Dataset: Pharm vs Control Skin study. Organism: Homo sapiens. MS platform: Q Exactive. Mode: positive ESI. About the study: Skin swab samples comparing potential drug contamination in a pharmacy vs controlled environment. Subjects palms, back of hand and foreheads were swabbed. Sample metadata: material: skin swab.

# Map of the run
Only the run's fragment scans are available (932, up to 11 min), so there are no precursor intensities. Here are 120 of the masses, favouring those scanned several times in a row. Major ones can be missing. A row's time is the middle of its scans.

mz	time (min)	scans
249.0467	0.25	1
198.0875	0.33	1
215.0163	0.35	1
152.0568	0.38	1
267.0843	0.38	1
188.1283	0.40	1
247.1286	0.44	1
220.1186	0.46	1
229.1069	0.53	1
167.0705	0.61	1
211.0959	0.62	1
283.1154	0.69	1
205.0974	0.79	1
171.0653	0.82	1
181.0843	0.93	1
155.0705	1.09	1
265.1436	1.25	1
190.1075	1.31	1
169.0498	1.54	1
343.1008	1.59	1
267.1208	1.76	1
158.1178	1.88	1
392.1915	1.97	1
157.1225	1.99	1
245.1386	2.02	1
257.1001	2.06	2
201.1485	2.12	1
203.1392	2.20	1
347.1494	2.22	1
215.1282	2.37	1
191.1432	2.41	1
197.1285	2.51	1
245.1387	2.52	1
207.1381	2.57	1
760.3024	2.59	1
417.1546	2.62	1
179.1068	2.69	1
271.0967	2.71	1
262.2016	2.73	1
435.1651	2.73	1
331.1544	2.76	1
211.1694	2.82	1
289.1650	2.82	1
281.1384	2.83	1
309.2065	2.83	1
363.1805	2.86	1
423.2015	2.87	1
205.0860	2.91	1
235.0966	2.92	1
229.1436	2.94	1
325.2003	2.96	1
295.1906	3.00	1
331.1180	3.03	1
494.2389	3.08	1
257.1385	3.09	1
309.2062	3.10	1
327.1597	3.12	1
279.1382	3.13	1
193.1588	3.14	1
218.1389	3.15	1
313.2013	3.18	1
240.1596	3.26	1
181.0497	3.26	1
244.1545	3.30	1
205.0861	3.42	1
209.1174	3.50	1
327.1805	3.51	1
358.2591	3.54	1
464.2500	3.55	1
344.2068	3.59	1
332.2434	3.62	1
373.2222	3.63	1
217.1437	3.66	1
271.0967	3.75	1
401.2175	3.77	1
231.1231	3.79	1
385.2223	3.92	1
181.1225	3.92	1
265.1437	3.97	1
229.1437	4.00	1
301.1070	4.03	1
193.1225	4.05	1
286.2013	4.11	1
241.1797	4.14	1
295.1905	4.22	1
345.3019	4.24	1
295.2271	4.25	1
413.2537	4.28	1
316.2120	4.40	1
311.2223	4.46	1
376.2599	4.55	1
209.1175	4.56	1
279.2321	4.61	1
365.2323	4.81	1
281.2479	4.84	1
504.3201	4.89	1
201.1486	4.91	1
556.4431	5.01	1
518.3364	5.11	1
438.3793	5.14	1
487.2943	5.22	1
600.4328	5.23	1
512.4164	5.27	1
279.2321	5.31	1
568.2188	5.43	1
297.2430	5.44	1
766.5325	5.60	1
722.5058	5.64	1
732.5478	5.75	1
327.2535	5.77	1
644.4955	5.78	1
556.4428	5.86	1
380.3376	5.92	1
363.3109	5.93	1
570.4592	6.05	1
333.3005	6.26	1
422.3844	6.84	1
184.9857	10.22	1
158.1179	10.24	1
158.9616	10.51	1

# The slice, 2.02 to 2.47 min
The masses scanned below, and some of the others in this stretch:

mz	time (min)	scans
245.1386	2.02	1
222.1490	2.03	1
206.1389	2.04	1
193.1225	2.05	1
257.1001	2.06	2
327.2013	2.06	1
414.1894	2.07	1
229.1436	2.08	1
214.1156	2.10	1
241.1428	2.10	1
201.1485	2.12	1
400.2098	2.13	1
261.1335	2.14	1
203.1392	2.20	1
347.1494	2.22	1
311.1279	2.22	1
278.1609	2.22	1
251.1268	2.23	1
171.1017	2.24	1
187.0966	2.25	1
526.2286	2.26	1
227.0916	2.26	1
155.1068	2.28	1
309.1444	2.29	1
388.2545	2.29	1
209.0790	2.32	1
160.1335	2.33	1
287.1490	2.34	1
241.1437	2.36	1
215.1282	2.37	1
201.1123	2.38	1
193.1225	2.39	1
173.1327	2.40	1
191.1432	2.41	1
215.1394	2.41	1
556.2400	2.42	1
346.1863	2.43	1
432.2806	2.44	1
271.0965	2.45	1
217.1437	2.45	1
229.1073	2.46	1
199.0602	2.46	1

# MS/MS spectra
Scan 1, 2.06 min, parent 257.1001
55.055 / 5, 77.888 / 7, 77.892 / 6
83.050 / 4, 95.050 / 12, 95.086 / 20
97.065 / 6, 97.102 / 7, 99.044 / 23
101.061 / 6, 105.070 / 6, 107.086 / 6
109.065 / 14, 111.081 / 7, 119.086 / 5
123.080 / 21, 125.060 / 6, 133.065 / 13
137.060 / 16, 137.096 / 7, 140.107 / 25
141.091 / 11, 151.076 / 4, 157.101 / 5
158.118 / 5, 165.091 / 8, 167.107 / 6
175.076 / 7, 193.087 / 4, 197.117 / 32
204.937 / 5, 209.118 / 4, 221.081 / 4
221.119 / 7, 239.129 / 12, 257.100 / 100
Ion C10H18NaO6+, likely [M+Na]+ of C10H18O6; structure open. Another ion of the same compound would help confirm this. Confidence 0.93.
Fragment ions:
- 55.055: C4H7+
- 83.050: C5H7O+
- 95.050: C6H7O+
- 95.086: C7H11+
- 97.065: C6H9O+
- 97.102: C7H13+
- 99.044: C5H7O2+
- 105.070: C8H9+
- 107.086: C8H11+
- 109.065: C7H9O+
- 111.081: C7H11O+
- 119.086: C9H11+
- 123.080: C8H11O+
- 125.060: C7H9O2+
- 133.065: C9H9O+
- 137.060: C8H9O2+
- 137.096: C9H13O+
- 141.091: C8H13O2+
- 151.076: C9H11O2+
- 165.091: C10H13O2+
- 257.100: C10H18NaO6+ precursor

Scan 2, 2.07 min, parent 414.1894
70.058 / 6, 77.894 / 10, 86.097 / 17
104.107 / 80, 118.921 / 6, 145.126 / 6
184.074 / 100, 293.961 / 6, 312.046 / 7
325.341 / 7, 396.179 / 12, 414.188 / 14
Tentatively the lipid LPC 8:1;O2 (C16H32NO9P, [M+H]+). Confidence 0.66.
Fragment ions:
- 86.097: C5H12N+
- 104.107: C5H14NO+
- 184.074: C5H15NO4P+
- 396.179: C16H31NO8P+
- 414.188: C16H33NO9P+ precursor

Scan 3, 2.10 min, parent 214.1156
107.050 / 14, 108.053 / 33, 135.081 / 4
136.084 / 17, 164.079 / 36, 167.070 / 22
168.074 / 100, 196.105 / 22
The ion is C11H17O4+. The selected precursor is its M+1 isotope peak.

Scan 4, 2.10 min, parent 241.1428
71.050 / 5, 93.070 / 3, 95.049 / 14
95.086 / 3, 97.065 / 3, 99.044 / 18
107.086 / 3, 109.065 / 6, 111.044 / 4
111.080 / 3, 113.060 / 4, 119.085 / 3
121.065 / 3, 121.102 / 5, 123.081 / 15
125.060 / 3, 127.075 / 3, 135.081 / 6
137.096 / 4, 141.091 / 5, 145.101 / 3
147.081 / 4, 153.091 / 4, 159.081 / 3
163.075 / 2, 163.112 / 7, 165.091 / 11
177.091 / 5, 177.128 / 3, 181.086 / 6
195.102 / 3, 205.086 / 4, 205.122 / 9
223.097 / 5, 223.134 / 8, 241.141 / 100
Mass differences fit 2 H2O to 205.122, C2H6O to 195.102, CH2O2 + H2O to 177.128, C6H10O4 to 95.086. Small ions: 163.112 C11H15O+, 141.091 C8H13O2+, 137.096 C9H13O+, 135.081 C9H11O+, 127.075 C7H11O2+, 125.060 C7H9O2+, 123.081 C8H11O+, 121.102 C9H13+, 121.065 C8H9O+, 119.085 C9H11+, 113.060 C6H9O2+, 111.080 C7H11O+, 111.044 C6H7O2+, 109.065 C7H9O+, 107.086 C8H11+, 99.044 C5H7O2+, 97.065 C6H9O+, 95.086 C7H11+, 95.049 C6H7O+, 93.070 C7H9+, 71.050 C4H7O+.

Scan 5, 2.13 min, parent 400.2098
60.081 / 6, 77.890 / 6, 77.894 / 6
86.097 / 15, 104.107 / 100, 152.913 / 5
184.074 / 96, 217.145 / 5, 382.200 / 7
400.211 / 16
Tentatively the lipid LPC 8:0;O (C16H34NO8P, [M+H]+). Confidence 0.62.
Fragment ions:
- 60.081: C3H10N+
- 86.097: C5H12N+
- 104.107: C5H14NO+
- 184.074: C5H15NO4P+
- 217.145: C11H21O4+
- 382.200: C16H33NO7P+
- 400.211: C16H35NO8P+ precursor

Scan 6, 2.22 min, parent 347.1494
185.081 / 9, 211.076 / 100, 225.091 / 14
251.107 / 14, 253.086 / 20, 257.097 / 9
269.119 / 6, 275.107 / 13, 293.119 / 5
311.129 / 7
[M+H]+ of C19H22O6; a weak lead is Oc1ccc2cc1-c1cc(ccc1O)CC(O)C(O)CC(O)C(O)C2 or something close to it. Confidence 0.51.
Candidates for C19H22O6 [M+H]+, with the chance of each:
- Oc1ccc2cc1-c1cc(ccc1O)CC(O)C(O)CC(O)C(O)C2, p=35%
- Oc1ccc2cc1-c1cc(ccc1O)CC(O)C(O)C(O)CC(O)C2, p=11%
- none of these, p=54%
Fragment ions:
- 185.081: C9H13O4+
- 211.076: C14H11O2+
- 225.091: C15H13O2+
- 251.107: C17H15O2+
- 253.086: C16H13O3+
- 257.097: C19H13O+
- 275.107: C19H15O2+
- 293.119: C19H17O3+
- 311.129: C19H19O4+

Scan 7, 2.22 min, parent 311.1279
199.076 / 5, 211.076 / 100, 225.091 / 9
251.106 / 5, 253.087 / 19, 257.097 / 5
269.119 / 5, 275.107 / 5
Comes out with scan 6, and the two masses fit one molecule, C19H22O6, as [M+H]+ there and [M+H-2H2O]+ here. That would make the ion C19H19O4+.
Candidates for C19H18O4 [M+H]+, with the chance of each:
- O=C1CCc2ccc(O)c(c2)-c2cc(ccc2O)CCC(=O)C1 (in silico), p=11%
- O=C1C=CC(O)Cc2ccc(O)c(c2)-c2cc(ccc2O)CC1, p=6%
- none of these, p=83%
Fragment ions:
- 199.076: C13H11O2+
- 211.076: C14H11O2+
- 225.091: C15H13O2+
- 251.106: C17H15O2+
- 253.087: C16H13O3+
- 257.097: C19H13O+
- 275.107: C19H15O2+

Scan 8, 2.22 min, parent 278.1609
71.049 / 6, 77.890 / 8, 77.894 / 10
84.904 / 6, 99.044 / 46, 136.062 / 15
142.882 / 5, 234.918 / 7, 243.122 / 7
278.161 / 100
Ion C12H24NO6+, likely [M+NH4]+ of C12H20O6; structure open. This scan alone may not settle the call. Confidence 0.78.
Fragment ions:
- 71.049: C4H7O+
- 99.044: C5H7O2+
- 243.122: C12H19O5+
- 278.161: C12H24NO6+ precursor

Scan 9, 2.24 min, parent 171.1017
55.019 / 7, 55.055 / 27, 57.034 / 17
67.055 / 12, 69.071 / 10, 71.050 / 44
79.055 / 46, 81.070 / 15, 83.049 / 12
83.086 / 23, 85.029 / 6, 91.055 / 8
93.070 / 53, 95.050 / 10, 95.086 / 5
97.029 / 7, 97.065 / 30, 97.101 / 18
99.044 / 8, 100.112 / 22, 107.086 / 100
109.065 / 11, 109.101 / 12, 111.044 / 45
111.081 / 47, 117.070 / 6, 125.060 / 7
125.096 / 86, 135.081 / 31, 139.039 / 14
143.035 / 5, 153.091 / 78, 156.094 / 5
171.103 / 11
Ion C9H15O3+, likely [M+H]+ of C9H14O3; structure open. Confidence 0.88.
Fragment ions:
- 55.019: C3H3O+
- 55.055: C4H7+
- 57.034: C3H5O+
- 67.055: C5H7+
- 69.071: C5H9+
- 71.050: C4H7O+
- 79.055: C6H7+
- 81.070: C6H9+
- 83.049: C5H7O+
- 83.086: C6H11+
- 85.029: C4H5O2+
- 91.055: C7H7+
- 93.070: C7H9+
- 95.050: C6H7O+
- 95.086: C7H11+
- 97.029: C5H5O2+
- 97.065: C6H9O+
- 97.101: C7H13+
- 99.044: C5H7O2+
- 107.086: C8H11+
- 109.065: C7H9O+
- 109.101: C8H13+
- 111.044: C6H7O2+
- 111.081: C7H11O+
- 117.070: C9H9+
- 125.060: C7H9O2+
- 125.096: C8H13O+
- 135.081: C9H11O+
- 153.091: C9H13O2+
- 171.103: C9H15O3+ precursor

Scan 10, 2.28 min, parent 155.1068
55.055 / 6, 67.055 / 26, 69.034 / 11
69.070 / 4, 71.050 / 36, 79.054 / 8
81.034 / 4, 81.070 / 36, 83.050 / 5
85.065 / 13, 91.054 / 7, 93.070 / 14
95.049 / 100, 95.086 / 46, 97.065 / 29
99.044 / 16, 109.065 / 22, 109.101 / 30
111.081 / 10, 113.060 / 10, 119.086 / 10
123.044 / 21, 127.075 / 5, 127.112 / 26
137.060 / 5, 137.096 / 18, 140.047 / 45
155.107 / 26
Ion C9H15O2+, likely [M+H]+ of C9H14O2; structure open. Confidence 0.82.
Fragment ions:
- 55.055: C4H7+
- 67.055: C5H7+
- 69.034: C4H5O+
- 69.070: C5H9+
- 71.050: C4H7O+
- 79.054: C6H7+
- 81.034: C5H5O+
- 81.070: C6H9+
- 83.050: C5H7O+
- 85.065: C5H9O+
- 91.054: C7H7+
- 93.070: C7H9+
- 95.049: C6H7O+
- 95.086: C7H11+
- 97.065: C6H9O+
- 99.044: C5H7O2+
- 109.065: C7H9O+
- 109.101: C8H13+
- 111.081: C7H11O+
- 113.060: C6H9O2+
- 119.086: C9H11+
- 127.075: C7H11O2+
- 127.112: C8H15O+
- 137.096: C9H13O+
- 155.107: C9H15O2+ precursor

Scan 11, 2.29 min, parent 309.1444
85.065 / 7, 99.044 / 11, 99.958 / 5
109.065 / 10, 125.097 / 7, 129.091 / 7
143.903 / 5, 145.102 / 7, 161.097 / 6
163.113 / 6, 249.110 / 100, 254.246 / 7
Small ions: 145.102 C11H13+, 129.091 C7H13O2+, 109.065 C7H9O+, 99.044 C5H7O2+, 85.065 C5H9O+.

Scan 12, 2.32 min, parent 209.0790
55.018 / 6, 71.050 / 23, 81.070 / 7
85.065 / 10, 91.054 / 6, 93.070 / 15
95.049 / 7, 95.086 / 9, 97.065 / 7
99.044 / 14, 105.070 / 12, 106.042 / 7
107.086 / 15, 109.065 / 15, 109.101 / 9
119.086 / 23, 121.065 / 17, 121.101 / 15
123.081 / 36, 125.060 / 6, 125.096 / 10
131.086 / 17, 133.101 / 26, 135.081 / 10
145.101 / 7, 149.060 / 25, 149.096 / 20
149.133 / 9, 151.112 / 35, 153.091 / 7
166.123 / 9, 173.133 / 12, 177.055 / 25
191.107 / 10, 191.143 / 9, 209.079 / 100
Tentative composition C9H14NaO4+. Another ion of the same compound would help confirm this. Confidence 0.84.
Fragment ions:
- 55.018: C3H3O+
- 71.050: C4H7O+
- 81.070: C6H9+
- 85.065: C5H9O+
- 91.054: C7H7+
- 93.070: C7H9+
- 95.049: C6H7O+
- 95.086: C7H11+
- 97.065: C6H9O+
- 99.044: C5H7O2+
- 105.070: C8H9+
- 106.042: C7H6O+•
- 107.086: C8H11+
- 109.065: C7H9O+
- 121.065: C8H9O+
- 123.081: C8H11O+
- 125.060: C7H9O2+
- 125.096: C8H13O+
- 135.081: C9H11O+
- 149.060: C9H9O2+
- 209.079: C9H14NaO4+ precursor

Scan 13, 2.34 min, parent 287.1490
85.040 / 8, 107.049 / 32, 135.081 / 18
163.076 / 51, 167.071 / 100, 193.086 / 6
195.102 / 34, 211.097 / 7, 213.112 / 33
[M+H]+ of C14H22O6; best candidate, uncertain: COc1cc(CCCO)cc(OC)c1OC(CO)CO. Confidence 0.67.
Candidates for C14H22O6 [M+H]+, with the chance of each:
- COc1cc(CCCO)cc(OC)c1OC(CO)CO, p=67%
- none of these, p=33%
Fragment ions:
- 107.049: C7H7O+
- 135.081: C9H11O+
- 167.071: C9H11O3+
- 193.086: C11H13O3+
- 195.102: C11H15O3+
- 211.097: C11H15O4+
- 213.112: C11H17O4+

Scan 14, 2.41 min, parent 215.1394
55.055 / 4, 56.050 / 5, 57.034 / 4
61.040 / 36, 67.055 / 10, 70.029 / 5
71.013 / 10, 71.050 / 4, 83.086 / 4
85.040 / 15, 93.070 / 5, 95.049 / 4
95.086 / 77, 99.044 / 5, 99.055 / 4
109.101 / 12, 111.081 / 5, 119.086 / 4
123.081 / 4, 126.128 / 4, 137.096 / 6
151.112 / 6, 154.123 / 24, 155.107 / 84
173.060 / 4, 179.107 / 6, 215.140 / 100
[M+H]+ of C10H18N2O3; best candidate, uncertain: Dethiobiotin, CC1NC(=O)NC1CCCCCC(=O)O. Confidence 0.59.
Candidates for C10H18N2O3 [M+H]+, with the chance of each:
- Dethiobiotin, CC1NC(=O)NC1CCCCCC(=O)O, p=59%
- none of these, p=41%
Fragment ions:
- 55.055: C4H7+
- 56.050: C3H6N+
- 57.034: C3H5O+
- 67.055: C5H7+
- 70.029: C3H4NO+
- 71.013: C3H3O2+
- 71.050: C4H7O+
- 83.086: C6H11+
- 85.040: C3H5N2O+
- 93.070: C7H9+
- 95.049: C6H7O+
- 95.086: C7H11+
- 99.044: C5H7O2+
- 99.055: C4H7N2O+
- 109.101: C8H13+
- 111.081: C7H11O+
- 119.086: C9H11+
- 123.081: C8H11O+
- 126.128: C8H16N+
- 137.096: C9H13O+
- 154.123: C9H16NO+
- 155.107: C9H15O2+
- 215.140: C10H19N2O3+ precursor

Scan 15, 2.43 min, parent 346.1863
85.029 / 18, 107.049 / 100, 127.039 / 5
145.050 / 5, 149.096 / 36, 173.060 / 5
Likely Rhododendrin, CC(CCc1ccc(O)cc1)OC1OC(CO)C(O)C(O)C1O or a close isomer (C16H24O7, [M+NH4]+). Confidence 0.70. Class: Fatty Acyls.
Fragment ions:
- 85.029: C4H5O2+
- 107.049: C7H7O+
- 127.039: C6H7O3+
- 145.050: C6H9O4+
- 149.096: C10H13O+
- 173.060: C11H9O2+

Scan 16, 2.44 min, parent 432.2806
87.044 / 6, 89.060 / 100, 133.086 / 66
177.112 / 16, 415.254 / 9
Likely Nonaethylene glycol, OCCOCCOCCOCCOCCOCCOCCOCCOCCO (C18H38O10, [M+NH4]+). Confidence 0.88.
Candidates for C18H38O10 [M+NH4]+, with the chance of each:
- Nonaethylene glycol, OCCOCCOCCOCCOCCOCCOCCOCCOCCO, p=88%
- none of these, p=12%
Fragment ions:
- 87.044: C4H7O2+
- 89.060: C4H9O2+ (piece *CCOCCO)
- 133.086: C6H13O3+ (piece *CCOCCOCCO)
- 177.112: C8H17O4+ (piece *CCOCCOCCOCCO)
- 415.254: C18H39O10+

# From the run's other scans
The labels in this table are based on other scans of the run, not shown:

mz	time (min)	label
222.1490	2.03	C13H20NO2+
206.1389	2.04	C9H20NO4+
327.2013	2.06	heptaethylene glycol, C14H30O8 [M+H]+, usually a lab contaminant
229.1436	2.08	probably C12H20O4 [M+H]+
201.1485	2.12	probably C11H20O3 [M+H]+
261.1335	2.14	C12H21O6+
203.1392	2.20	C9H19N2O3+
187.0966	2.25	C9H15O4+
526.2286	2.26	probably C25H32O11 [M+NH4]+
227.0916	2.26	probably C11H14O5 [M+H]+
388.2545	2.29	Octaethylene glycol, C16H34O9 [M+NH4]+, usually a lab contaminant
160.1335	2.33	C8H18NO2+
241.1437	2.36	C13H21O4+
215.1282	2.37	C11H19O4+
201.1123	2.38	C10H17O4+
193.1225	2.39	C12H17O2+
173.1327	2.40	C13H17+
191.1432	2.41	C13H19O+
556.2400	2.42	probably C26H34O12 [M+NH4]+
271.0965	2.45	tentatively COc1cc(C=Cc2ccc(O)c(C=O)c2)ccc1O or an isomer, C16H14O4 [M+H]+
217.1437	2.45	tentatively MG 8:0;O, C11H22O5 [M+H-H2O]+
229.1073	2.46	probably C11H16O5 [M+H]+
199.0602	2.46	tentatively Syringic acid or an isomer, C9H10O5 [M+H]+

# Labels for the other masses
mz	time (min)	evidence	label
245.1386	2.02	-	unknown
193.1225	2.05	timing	probably [M+H-2H2O]+ of the molecule that gives 229.1436 (C12H20O4)
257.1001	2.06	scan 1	probably C10H18O6 [M+Na]+
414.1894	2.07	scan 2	tentatively LPC 8:1;O2, C16H32NO9P [M+H]+
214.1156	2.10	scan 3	perhaps an isotope peak of C11H17O4+
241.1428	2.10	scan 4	unknown
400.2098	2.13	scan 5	tentatively LPC 8:0;O, C16H34NO8P [M+H]+
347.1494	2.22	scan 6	tentatively Oc1ccc2cc1-c1cc(ccc1O)CC(O)C(O)CC(O)C(O)C2 or an isomer, C19H22O6 [M+H]+
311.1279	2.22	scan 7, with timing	probably [M+H-2H2O]+ of the molecule that gives 347.1494 (tentatively Oc1ccc2cc1-c1cc(ccc1O)CC(O)C(O)CC(O)C(O)C2 or an isomer)
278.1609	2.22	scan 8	probably C12H20O6 [M+NH4]+
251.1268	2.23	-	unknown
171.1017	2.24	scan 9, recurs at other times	probably C9H14O3 [M+H]+ (perhaps background, or a peak's tail)
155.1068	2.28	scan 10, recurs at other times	probably C9H14O2 [M+H]+ (perhaps background, or a peak's tail)
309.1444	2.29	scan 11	unknown
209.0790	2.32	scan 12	tentatively C9H14NaO4+
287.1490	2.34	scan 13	tentatively COc1cc(CCCO)cc(OC)c1OC(CO)CO, C14H22O6 [M+H]+
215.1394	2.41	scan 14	tentatively Dethiobiotin, C10H18N2O3 [M+H]+
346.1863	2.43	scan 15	likely Rhododendrin or an isomer, C16H24O7 [M+NH4]+
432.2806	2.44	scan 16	likely Nonaethylene glycol, C18H38O10 [M+NH4]+, usually a lab contaminant

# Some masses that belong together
- At 2.08 min, 2 masses probably come from one molecule, C12H20O4: 229.1436 [M+H]+ and 193.1225 [M+H-2H2O]+.
- At 2.22 min, 2 masses probably come from one molecule, tentatively Oc1ccc2cc1-c1cc(ccc1O)CC(O)C(O)CC(O)C(O)C2 or an isomer (C19H22O6): 347.1494 [M+H]+ and 311.1279 [M+H-2H2O]+.